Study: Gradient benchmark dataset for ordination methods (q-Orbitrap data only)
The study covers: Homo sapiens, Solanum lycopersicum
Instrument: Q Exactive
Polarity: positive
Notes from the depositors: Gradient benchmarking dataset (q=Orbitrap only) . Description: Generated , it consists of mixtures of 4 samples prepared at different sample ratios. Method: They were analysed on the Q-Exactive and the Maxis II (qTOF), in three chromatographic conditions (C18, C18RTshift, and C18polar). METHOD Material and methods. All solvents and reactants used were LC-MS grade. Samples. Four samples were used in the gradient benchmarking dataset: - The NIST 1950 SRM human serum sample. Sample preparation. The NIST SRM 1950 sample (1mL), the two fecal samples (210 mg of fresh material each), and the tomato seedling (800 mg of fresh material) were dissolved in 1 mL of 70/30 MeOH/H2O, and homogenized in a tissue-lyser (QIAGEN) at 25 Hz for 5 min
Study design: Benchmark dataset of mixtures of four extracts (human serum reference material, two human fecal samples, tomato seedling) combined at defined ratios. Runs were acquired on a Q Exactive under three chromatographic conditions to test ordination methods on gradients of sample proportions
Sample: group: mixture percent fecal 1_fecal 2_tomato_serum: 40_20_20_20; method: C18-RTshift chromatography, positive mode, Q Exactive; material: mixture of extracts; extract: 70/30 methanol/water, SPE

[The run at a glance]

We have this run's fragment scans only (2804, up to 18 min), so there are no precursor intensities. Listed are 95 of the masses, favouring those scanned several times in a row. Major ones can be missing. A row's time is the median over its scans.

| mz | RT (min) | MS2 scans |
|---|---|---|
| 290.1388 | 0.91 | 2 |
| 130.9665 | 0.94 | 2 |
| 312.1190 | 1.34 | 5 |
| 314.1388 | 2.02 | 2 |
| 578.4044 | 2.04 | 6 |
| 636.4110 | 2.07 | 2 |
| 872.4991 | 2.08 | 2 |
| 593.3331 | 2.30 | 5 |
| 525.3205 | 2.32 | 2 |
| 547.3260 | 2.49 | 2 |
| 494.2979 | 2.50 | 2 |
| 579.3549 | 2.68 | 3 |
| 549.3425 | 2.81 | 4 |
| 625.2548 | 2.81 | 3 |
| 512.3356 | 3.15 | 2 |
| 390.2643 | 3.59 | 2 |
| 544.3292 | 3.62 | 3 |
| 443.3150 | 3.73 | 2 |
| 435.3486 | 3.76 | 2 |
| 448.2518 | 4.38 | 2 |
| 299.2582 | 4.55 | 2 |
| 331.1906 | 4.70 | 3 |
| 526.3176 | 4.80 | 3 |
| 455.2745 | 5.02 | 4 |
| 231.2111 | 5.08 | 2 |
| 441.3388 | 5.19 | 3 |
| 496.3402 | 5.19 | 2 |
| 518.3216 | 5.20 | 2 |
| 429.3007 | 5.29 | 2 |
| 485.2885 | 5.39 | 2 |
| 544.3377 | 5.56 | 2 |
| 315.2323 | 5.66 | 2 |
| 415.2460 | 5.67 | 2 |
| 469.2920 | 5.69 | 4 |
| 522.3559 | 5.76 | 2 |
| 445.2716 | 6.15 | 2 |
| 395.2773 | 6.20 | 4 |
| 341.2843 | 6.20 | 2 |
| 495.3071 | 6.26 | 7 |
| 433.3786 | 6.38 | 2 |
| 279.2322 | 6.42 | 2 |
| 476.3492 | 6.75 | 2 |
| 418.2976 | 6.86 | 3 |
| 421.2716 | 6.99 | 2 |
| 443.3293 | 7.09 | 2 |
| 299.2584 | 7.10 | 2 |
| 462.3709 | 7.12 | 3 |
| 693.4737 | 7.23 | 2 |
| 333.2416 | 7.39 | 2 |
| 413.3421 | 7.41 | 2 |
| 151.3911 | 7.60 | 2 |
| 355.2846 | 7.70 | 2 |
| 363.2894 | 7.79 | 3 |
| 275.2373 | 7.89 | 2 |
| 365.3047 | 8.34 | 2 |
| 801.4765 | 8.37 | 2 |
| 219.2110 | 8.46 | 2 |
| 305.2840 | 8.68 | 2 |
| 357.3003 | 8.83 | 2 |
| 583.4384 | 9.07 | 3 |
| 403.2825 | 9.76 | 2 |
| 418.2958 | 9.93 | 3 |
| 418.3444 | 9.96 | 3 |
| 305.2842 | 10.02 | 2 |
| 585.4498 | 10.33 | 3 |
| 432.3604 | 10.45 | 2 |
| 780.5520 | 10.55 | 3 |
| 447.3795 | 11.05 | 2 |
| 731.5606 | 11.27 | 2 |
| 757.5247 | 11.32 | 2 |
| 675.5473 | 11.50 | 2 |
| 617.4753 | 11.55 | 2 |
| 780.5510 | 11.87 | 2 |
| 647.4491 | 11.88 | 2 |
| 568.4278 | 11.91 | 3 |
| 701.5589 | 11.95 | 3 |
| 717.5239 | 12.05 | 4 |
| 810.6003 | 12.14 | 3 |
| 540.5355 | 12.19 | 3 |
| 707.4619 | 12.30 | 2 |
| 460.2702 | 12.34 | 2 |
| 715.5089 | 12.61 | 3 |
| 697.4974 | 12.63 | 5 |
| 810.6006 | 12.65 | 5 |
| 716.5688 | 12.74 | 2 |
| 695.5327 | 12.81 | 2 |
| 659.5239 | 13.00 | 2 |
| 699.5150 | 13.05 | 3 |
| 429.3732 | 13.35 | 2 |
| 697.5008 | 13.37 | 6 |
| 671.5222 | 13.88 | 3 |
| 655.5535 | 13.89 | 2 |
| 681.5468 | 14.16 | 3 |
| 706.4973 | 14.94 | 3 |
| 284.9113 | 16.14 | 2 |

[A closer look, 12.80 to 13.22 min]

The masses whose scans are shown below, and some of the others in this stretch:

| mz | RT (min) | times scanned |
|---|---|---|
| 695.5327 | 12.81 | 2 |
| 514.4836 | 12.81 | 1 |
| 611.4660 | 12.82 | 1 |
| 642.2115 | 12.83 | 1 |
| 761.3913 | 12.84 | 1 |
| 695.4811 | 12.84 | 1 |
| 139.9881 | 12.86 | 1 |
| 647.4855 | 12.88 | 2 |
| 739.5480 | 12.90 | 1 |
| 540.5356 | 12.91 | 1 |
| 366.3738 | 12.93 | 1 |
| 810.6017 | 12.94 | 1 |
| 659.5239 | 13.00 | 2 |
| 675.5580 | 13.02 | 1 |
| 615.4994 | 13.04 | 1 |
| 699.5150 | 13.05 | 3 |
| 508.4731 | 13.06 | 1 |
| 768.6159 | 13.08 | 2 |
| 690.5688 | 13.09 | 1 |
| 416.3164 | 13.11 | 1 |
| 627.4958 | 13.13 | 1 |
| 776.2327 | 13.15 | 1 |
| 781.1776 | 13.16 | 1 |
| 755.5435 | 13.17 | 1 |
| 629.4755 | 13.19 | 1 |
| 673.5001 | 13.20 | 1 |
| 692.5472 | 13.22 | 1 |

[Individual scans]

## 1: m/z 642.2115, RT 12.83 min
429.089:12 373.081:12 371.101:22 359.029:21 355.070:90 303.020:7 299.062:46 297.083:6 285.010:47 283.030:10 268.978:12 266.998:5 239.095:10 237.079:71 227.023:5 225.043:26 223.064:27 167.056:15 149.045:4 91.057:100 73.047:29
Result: Likely siloxane background ion. Estimated probability 0.95.

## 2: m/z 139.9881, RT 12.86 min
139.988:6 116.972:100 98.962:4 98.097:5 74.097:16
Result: Likely inorganic or metal-containing ion. This scan alone may not settle the call. Estimated probability 0.78.

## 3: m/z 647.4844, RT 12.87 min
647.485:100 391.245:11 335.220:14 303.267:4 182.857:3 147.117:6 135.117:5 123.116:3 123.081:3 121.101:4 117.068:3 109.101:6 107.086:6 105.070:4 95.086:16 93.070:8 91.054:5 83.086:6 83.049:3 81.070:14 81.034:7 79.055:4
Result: Fragments with one fitting formula: 147.117 C11H15+, 109.101 C8H13+, 107.086 C8H11+, 105.070 C8H9+, 95.086 C7H11+, 93.070 C7H9+, 91.054 C7H7+, 83.086 C6H11+, 83.049 C5H7O+, 81.070 C6H9+, 81.034 C5H5O+, 79.055 C6H7+. Often a marker: 91.054 (benzyl or tropylium); isomers are possible. No formula scored well. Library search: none.

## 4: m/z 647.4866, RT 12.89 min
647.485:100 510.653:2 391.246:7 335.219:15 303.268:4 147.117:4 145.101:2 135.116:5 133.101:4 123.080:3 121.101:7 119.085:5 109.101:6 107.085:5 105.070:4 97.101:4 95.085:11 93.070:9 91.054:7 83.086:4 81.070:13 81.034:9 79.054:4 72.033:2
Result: Fragments with one fitting formula: 147.117 C11H15+, 145.101 C11H13+, 123.080 C8H11O+, 119.085 C9H11+, 109.101 C8H13+, 107.085 C8H11+, 105.070 C8H9+, 97.101 C7H13+, 95.085 C7H11+, 93.070 C7H9+, 91.054 C7H7+, 83.086 C6H11+, 81.070 C6H9+, 81.034 C5H5O+, 79.054 C6H7+. Often a marker: 91.054 (benzyl or tropylium); isomers are possible. Ranked ion formulas (unconfirmed): C37H68NaO7+ 0.23. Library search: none.

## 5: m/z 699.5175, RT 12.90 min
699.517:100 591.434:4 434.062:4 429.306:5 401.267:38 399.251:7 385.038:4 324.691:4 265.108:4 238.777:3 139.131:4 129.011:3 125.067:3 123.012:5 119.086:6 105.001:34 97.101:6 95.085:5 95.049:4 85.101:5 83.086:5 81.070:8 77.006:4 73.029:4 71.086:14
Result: Fragments with one fitting formula: 119.086 C9H11+, 97.101 C7H13+, 95.085 C7H11+, 95.049 C6H7O+, 85.101 C6H13+, 83.086 C6H11+, 81.070 C6H9+, 73.029 C3H5O2+, 71.086 C5H11+. No formula scored well. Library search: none.

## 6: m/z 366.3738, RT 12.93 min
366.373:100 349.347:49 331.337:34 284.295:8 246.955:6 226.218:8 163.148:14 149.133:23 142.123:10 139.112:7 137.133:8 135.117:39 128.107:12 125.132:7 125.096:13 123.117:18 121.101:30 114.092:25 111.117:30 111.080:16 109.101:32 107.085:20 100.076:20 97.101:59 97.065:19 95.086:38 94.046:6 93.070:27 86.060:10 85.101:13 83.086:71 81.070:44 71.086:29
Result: Ion C24H48NO+, likely [M+H]+ of C24H47NO; structure open. Estimated probability 0.93. Class: Fatty Acyls.
Peak assignments: 71.086 C5H11+; 81.070 C6H9+; 83.086 C6H11+; 85.101 C6H13+; 86.060 C4H8NO+; 93.070 C7H9+; 95.086 C7H11+; 97.065 C6H9O+; 97.101 C7H13+; 100.076 C5H10NO+; 107.085 C8H11+; 109.101 C8H13+; 111.080 C7H11O+; 111.117 C8H15+; 114.092 C6H12NO+; 125.096 C8H13O+; 125.132 C9H17+; 128.107 C7H14NO+; 137.133 C10H17+; 139.112 C9H15O+; 142.123 C8H16NO+; 149.133 C11H17+; 163.148 C12H19+; 284.295 C18H38NO+ loss of C6H10; 331.337 C24H43+ loss of H2O + NH3; 349.347 C24H45O+ loss of NH3; 366.373 C24H48NO+ (precursor)

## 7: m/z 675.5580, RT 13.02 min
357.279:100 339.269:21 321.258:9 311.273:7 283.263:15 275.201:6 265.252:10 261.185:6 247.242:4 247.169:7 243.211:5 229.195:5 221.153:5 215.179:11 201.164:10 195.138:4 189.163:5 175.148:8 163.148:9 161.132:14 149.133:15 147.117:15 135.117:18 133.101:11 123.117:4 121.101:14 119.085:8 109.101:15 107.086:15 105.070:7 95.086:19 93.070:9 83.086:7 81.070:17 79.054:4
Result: Ion formula probably C42H75O6+. This scan alone may not settle the call. Estimated probability 0.82.
Peak assignments: 79.054 C6H7+; 81.070 C6H9+; 83.086 C6H11+; 93.070 C7H9+; 95.086 C7H11+; 105.070 C8H9+; 107.086 C8H11+; 109.101 C8H13+; 119.085 C9H11+; 147.117 C11H15+; 149.133 C11H17+; 161.132 C12H17+; 163.148 C12H19+; 175.148 C13H19+; 189.163 C14H21+; 195.138 C12H19O2+; 201.164 C15H21+; 215.179 C16H23+; 221.153 C14H21O2+; 229.195 C17H25+; 243.211 C18H27+; 247.169 C16H23O2+; 247.242 C18H31+; 261.185 C17H25O2+; 265.252 C18H33O+; 275.201 C18H27O2+; 283.263 C18H35O2+; 311.273 C23H35+; 321.258 C24H33+; 339.269 C24H35O+; 357.279 C24H37O2+

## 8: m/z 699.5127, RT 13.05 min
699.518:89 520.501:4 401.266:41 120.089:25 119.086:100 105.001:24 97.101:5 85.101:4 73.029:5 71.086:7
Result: Fragments with one fitting formula: 119.086 C9H11+, 97.101 C7H13+, 73.029 C3H5O2+, 71.086 C5H11+. No formula scored well. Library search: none.

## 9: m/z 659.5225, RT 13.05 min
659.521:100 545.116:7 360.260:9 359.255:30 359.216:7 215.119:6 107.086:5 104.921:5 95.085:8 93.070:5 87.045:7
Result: Ion formula probably C39H72NaO6+. Estimated probability 0.50.
Peak assignments: 87.045 C4H7O2+; 93.070 C7H9+; 95.085 C7H11+; 107.086 C8H11+; 359.255 C21H36NaO3+; 659.521 C39H72NaO6+ (precursor)

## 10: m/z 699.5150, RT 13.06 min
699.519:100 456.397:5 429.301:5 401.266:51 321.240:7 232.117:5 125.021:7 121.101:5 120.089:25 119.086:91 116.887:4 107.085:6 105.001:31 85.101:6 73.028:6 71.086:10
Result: Fragments with one fitting formula: 119.086 C9H11+, 107.085 C8H11+, 85.101 C6H13+, 73.028 C3H5O2+, 71.086 C5H11+. No formula scored well. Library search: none.

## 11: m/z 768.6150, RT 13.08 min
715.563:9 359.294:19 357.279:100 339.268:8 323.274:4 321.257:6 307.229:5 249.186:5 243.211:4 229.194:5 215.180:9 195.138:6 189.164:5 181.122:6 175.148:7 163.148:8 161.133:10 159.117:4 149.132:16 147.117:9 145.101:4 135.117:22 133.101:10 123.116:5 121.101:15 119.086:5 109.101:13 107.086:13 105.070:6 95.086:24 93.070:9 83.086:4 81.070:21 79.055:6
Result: [M+NH4]+ of C48H78O6; a weak lead is CC(CCC(=O)O)C1CCC2C3CCC4CC(OC(=O)CCC(C)C5CCC6C7C(O)CC8CC(O)CCC8(C)C7CCC56C)CCC4(C)C3CCC12C or something close to it. Estimated probability 0.52. Class: Steroids and steroid derivatives.
Peak assignments: 79.055 C6H7+; 81.070 C6H9+; 83.086 C6H11+; 93.070 C7H9+; 95.086 C7H11+; 105.070 C8H9+; 107.086 C8H11+; 109.101 C8H13+; 119.086 C9H11+; 145.101 C11H13+; 147.117 C11H15+; 149.132 C11H17+; 159.117 C12H15+; 161.133 C12H17+; 163.148 C12H19+; 175.148 C13H19+; 181.122 C11H17O2+; 189.164 C14H21+; 195.138 C12H19O2+; 215.180 C16H23+; 229.194 C17H25+; 243.211 C18H27+; 249.186 C16H25O2+; 321.257 C24H33+; 323.274 C24H35+; 339.268 C24H35O+; 357.279 C24H37O2+; 359.294 C24H39O2+
Structure candidates for C48H78O6 [M+NH4]+, most likely first: 0.06 CC(CCC(=O)O)C1CCC2C3CCC4CC(OC(=O)CCC(C)C5CCC6C7C(O)CC8CC(O)CCC8(C)C7CCC56C)CCC4(C)C3CCC12C; 0.05 CC(CCC(=O)O)C1CCC2C3CCC4CC(OC(=O)CCC(C)C5CCC6C7CC(O)C8CC(O)CCC8(C)C7CCC56C)CCC4(C)C3CCC12C; 0.04 CC(CCC(=O)OC1CCC2(C)C(C1)CC(O)C1C2CCC2(C)C(C(C)CCC(=O)O)CCC12)C1CCC2C3C(O)CC4CCCCC4(C)C3CCC12C; 0.85 something else

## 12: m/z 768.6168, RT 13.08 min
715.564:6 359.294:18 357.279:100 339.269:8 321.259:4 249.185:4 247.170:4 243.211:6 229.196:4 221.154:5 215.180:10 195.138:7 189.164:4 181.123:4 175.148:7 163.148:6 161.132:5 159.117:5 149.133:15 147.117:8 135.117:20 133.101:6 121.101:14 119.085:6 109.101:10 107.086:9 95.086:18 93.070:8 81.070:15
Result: [M+NH4]+ of C48H78O6; a weak lead is CC(CCC(=O)O)C1CCC2C3CCC4CC(OC(=O)CCC(C)C5CCC6C7C(O)CC8CC(O)CCC8(C)C7CCC56C)CCC4(C)C3CCC12C or something close to it. Estimated probability 0.52. Class: Steroids and steroid derivatives.
Peak assignments: 81.070 C6H9+; 93.070 C7H9+; 95.086 C7H11+; 107.086 C8H11+; 109.101 C8H13+; 119.085 C9H11+; 147.117 C11H15+; 149.133 C11H17+; 159.117 C12H15+; 161.132 C12H17+; 163.148 C12H19+; 175.148 C13H19+; 181.123 C11H17O2+; 189.164 C14H21+; 195.138 C12H19O2+; 215.180 C16H23+; 221.154 C14H21O2+; 229.196 C17H25+; 243.211 C18H27+; 247.170 C16H23O2+; 249.185 C16H25O2+; 321.259 C24H33+; 339.269 C24H35O+; 357.279 C24H37O2+; 359.294 C24H39O2+
Structure candidates for C48H78O6 [M+NH4]+, most likely first: 0.06 CC(CCC(=O)O)C1CCC2C3CCC4CC(OC(=O)CCC(C)C5CCC6C7C(O)CC8CC(O)CCC8(C)C7CCC56C)CCC4(C)C3CCC12C; 0.05 CC(CCC(=O)O)C1CCC2C3CCC4CC(OC(=O)CCC(C)C5CCC6C7CC(O)C8CC(O)CCC8(C)C7CCC56C)CCC4(C)C3CCC12C; 0.04 CC(CCC(=O)OC1CCC2(C)C(C1)CC(O)C1C2CCC2(C)C(C(C)CCC(=O)O)CCC12)C1CCC2C3C(O)CC4CCCCC4(C)C3CCC12C; 0.85 something else

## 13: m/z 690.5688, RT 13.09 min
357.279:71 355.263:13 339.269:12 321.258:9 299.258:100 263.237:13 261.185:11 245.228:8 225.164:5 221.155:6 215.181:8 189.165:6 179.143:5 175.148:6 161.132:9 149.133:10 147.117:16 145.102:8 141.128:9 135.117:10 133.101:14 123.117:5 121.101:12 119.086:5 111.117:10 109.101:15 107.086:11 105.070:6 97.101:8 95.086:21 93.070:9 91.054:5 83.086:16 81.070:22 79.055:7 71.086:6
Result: Ion C42H76NO6+, likely [M+NH4]+ of C42H72O6; structure open. Estimated probability 0.74.
Peak assignments: 71.086 C5H11+; 79.055 C6H7+; 81.070 C6H9+; 83.086 C6H11+; 91.054 C7H7+; 93.070 C7H9+; 95.086 C7H11+; 97.101 C7H13+; 105.070 C8H9+; 107.086 C8H11+; 109.101 C8H13+; 111.117 C8H15+; 119.086 C9H11+; 141.128 C9H17O+; 145.102 C11H13+; 147.117 C11H15+; 149.133 C11H17+; 161.132 C12H17+; 175.148 C13H19+; 179.143 C12H19O+; 189.165 C14H21+; 215.181 C16H23+; 225.164 C17H21+; 261.185 C17H25O2+; 263.237 C18H31O+; 299.258 C18H35O3+; 321.258 C24H33+; 339.269 C24H35O+; 355.263 C24H35O2+; 357.279 C24H37O2+

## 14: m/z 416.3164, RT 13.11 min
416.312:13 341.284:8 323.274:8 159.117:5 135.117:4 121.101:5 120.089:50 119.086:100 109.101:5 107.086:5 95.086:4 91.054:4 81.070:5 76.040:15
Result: [M+H-H2O]+ of C26H43NO4; best candidate, uncertain: Glycolithocholic acid, CC(CCC(=O)NCC(=O)O)C1CCC2C3CCC4CC(O)CCC4(C)C3CCC12C. Estimated probability 0.60. Class: Steroids and steroid derivatives.
Peak assignments: 76.040 C2H6NO2+; 81.070 C6H9+; 91.054 C7H7+; 95.086 C7H11+; 107.086 C8H11+; 109.101 C8H13+; 119.086 C9H11+; 159.117 C12H15+; 323.274 C24H35+ loss of C2H7NO3; 341.284 C24H37O+ loss of C2H5NO2; 416.312 C26H42NO3+ (precursor)
Structure candidates for C26H43NO4 [M+H-H2O]+, most likely first: 0.60 Glycolithocholic acid, CC(CCC(=O)NCC(=O)O)C1CCC2C3CCC4CC(O)CCC4(C)C3CCC12C; 0.40 something else

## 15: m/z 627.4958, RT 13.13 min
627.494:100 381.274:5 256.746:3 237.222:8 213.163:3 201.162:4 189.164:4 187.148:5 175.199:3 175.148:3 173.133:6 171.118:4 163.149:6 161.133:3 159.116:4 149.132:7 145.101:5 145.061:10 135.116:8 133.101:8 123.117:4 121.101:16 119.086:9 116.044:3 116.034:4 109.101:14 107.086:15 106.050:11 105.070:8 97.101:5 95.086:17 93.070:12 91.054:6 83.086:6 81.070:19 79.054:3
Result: Fragments with one fitting formula: 173.133 C13H17+, 161.133 C12H17+, 149.132 C11H17+, 145.101 C11H13+, 145.061 C5H9N2O3+, 119.086 C9H11+, 116.034 C4H6NO3+, 109.101 C8H13+, 107.086 C8H11+, 106.050 C3H8NO3+, 105.070 C8H9+, 97.101 C7H13+, 95.086 C7H11+, 93.070 C7H9+, 91.054 C7H7+, 83.086 C6H11+, 81.070 C6H9+, 79.054 C6H7+. Often a marker: 91.054 (benzyl or tropylium); isomers are possible. Ranked ion formulas (unconfirmed): C35H67N2O7+ 0.41. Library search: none.

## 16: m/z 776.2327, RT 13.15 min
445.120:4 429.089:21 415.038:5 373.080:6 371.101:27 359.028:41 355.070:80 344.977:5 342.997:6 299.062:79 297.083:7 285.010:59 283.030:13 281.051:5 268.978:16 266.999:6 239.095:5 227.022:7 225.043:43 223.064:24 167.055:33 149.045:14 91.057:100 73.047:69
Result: Likely siloxane background ion. Estimated probability 0.95.

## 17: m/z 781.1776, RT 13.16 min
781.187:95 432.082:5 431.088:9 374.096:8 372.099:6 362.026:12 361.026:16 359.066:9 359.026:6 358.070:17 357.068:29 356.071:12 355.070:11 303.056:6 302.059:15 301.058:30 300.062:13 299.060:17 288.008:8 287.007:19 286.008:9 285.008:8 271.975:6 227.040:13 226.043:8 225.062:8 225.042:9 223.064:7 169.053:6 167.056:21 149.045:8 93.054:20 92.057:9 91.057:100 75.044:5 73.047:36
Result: Fragments with one fitting formula: 149.045 C5H9O5+, 93.054 C3H9O3+, 75.044 C3H7O2+. No formula scored well. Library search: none.

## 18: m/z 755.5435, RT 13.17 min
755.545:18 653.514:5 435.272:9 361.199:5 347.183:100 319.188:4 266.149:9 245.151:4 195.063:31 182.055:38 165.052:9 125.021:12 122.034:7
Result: Ranked ion formulas (unconfirmed): C44H76NaO8+ 0.13. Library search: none.

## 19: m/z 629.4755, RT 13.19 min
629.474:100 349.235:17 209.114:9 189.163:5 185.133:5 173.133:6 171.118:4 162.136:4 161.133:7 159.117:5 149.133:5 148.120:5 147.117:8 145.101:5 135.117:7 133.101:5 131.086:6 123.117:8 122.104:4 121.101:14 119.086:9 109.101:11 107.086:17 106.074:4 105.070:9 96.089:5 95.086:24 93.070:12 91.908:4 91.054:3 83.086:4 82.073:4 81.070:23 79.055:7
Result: Ion formula probably C37H66NaO6+.
Peak assignments: 79.055 C6H7+; 81.070 C6H9+; 83.086 C6H11+; 91.054 C7H7+; 93.070 C7H9+; 95.086 C7H11+; 105.070 C8H9+; 107.086 C8H11+; 109.101 C8H13+; 119.086 C9H11+; 131.086 C10H11+; 145.101 C11H13+; 147.117 C11H15+; 149.133 C11H17+; 159.117 C12H15+; 161.133 C12H17+; 171.118 C13H15+; 173.133 C13H17+; 185.133 C14H17+; 189.163 C14H21+; 349.235 C19H34NaO4+; 629.474 C37H66NaO6+ (precursor)

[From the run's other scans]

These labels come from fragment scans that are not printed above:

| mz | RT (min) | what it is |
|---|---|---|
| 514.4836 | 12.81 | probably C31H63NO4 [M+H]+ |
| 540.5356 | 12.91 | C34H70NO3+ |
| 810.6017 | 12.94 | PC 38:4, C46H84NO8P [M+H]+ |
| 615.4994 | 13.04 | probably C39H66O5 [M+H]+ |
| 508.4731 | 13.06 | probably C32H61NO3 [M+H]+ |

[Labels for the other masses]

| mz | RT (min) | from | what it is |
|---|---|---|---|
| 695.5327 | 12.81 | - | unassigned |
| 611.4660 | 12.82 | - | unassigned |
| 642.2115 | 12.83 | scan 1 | probably a siloxane background ion |
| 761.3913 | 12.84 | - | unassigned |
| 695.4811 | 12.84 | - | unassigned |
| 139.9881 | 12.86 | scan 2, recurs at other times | probably an inorganic or metal-containing ion (perhaps background, or a peak's tail) |
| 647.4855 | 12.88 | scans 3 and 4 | unassigned |
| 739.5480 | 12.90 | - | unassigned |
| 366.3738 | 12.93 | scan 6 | probably C24H47NO [M+H]+ |
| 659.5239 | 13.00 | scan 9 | tentatively C39H72NaO6+ |
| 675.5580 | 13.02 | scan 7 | tentatively C42H75O6+ |
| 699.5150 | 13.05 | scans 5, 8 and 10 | unassigned |
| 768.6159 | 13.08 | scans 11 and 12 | tentatively CC(CCC(=O)O)C1CCC2C3CCC4CC(OC(=O)CCC(C)C5CCC6C7C(O)CC8CC(O)CCC8(C)C7CCC56C)CCC4(C)C3CCC12C or an isomer, C48H78O6 [M+NH4]+ |
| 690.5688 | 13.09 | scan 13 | probably C42H72O6 [M+NH4]+ |
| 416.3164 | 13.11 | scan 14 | tentatively Glycolithocholic acid, C26H43NO4 [M+H-H2O]+ |
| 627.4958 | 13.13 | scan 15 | unassigned |
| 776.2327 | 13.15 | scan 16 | probably a siloxane background ion |
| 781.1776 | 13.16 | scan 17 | unassigned |
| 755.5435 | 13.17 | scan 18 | unassigned |
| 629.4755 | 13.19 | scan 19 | tentatively C37H66NaO6+ |
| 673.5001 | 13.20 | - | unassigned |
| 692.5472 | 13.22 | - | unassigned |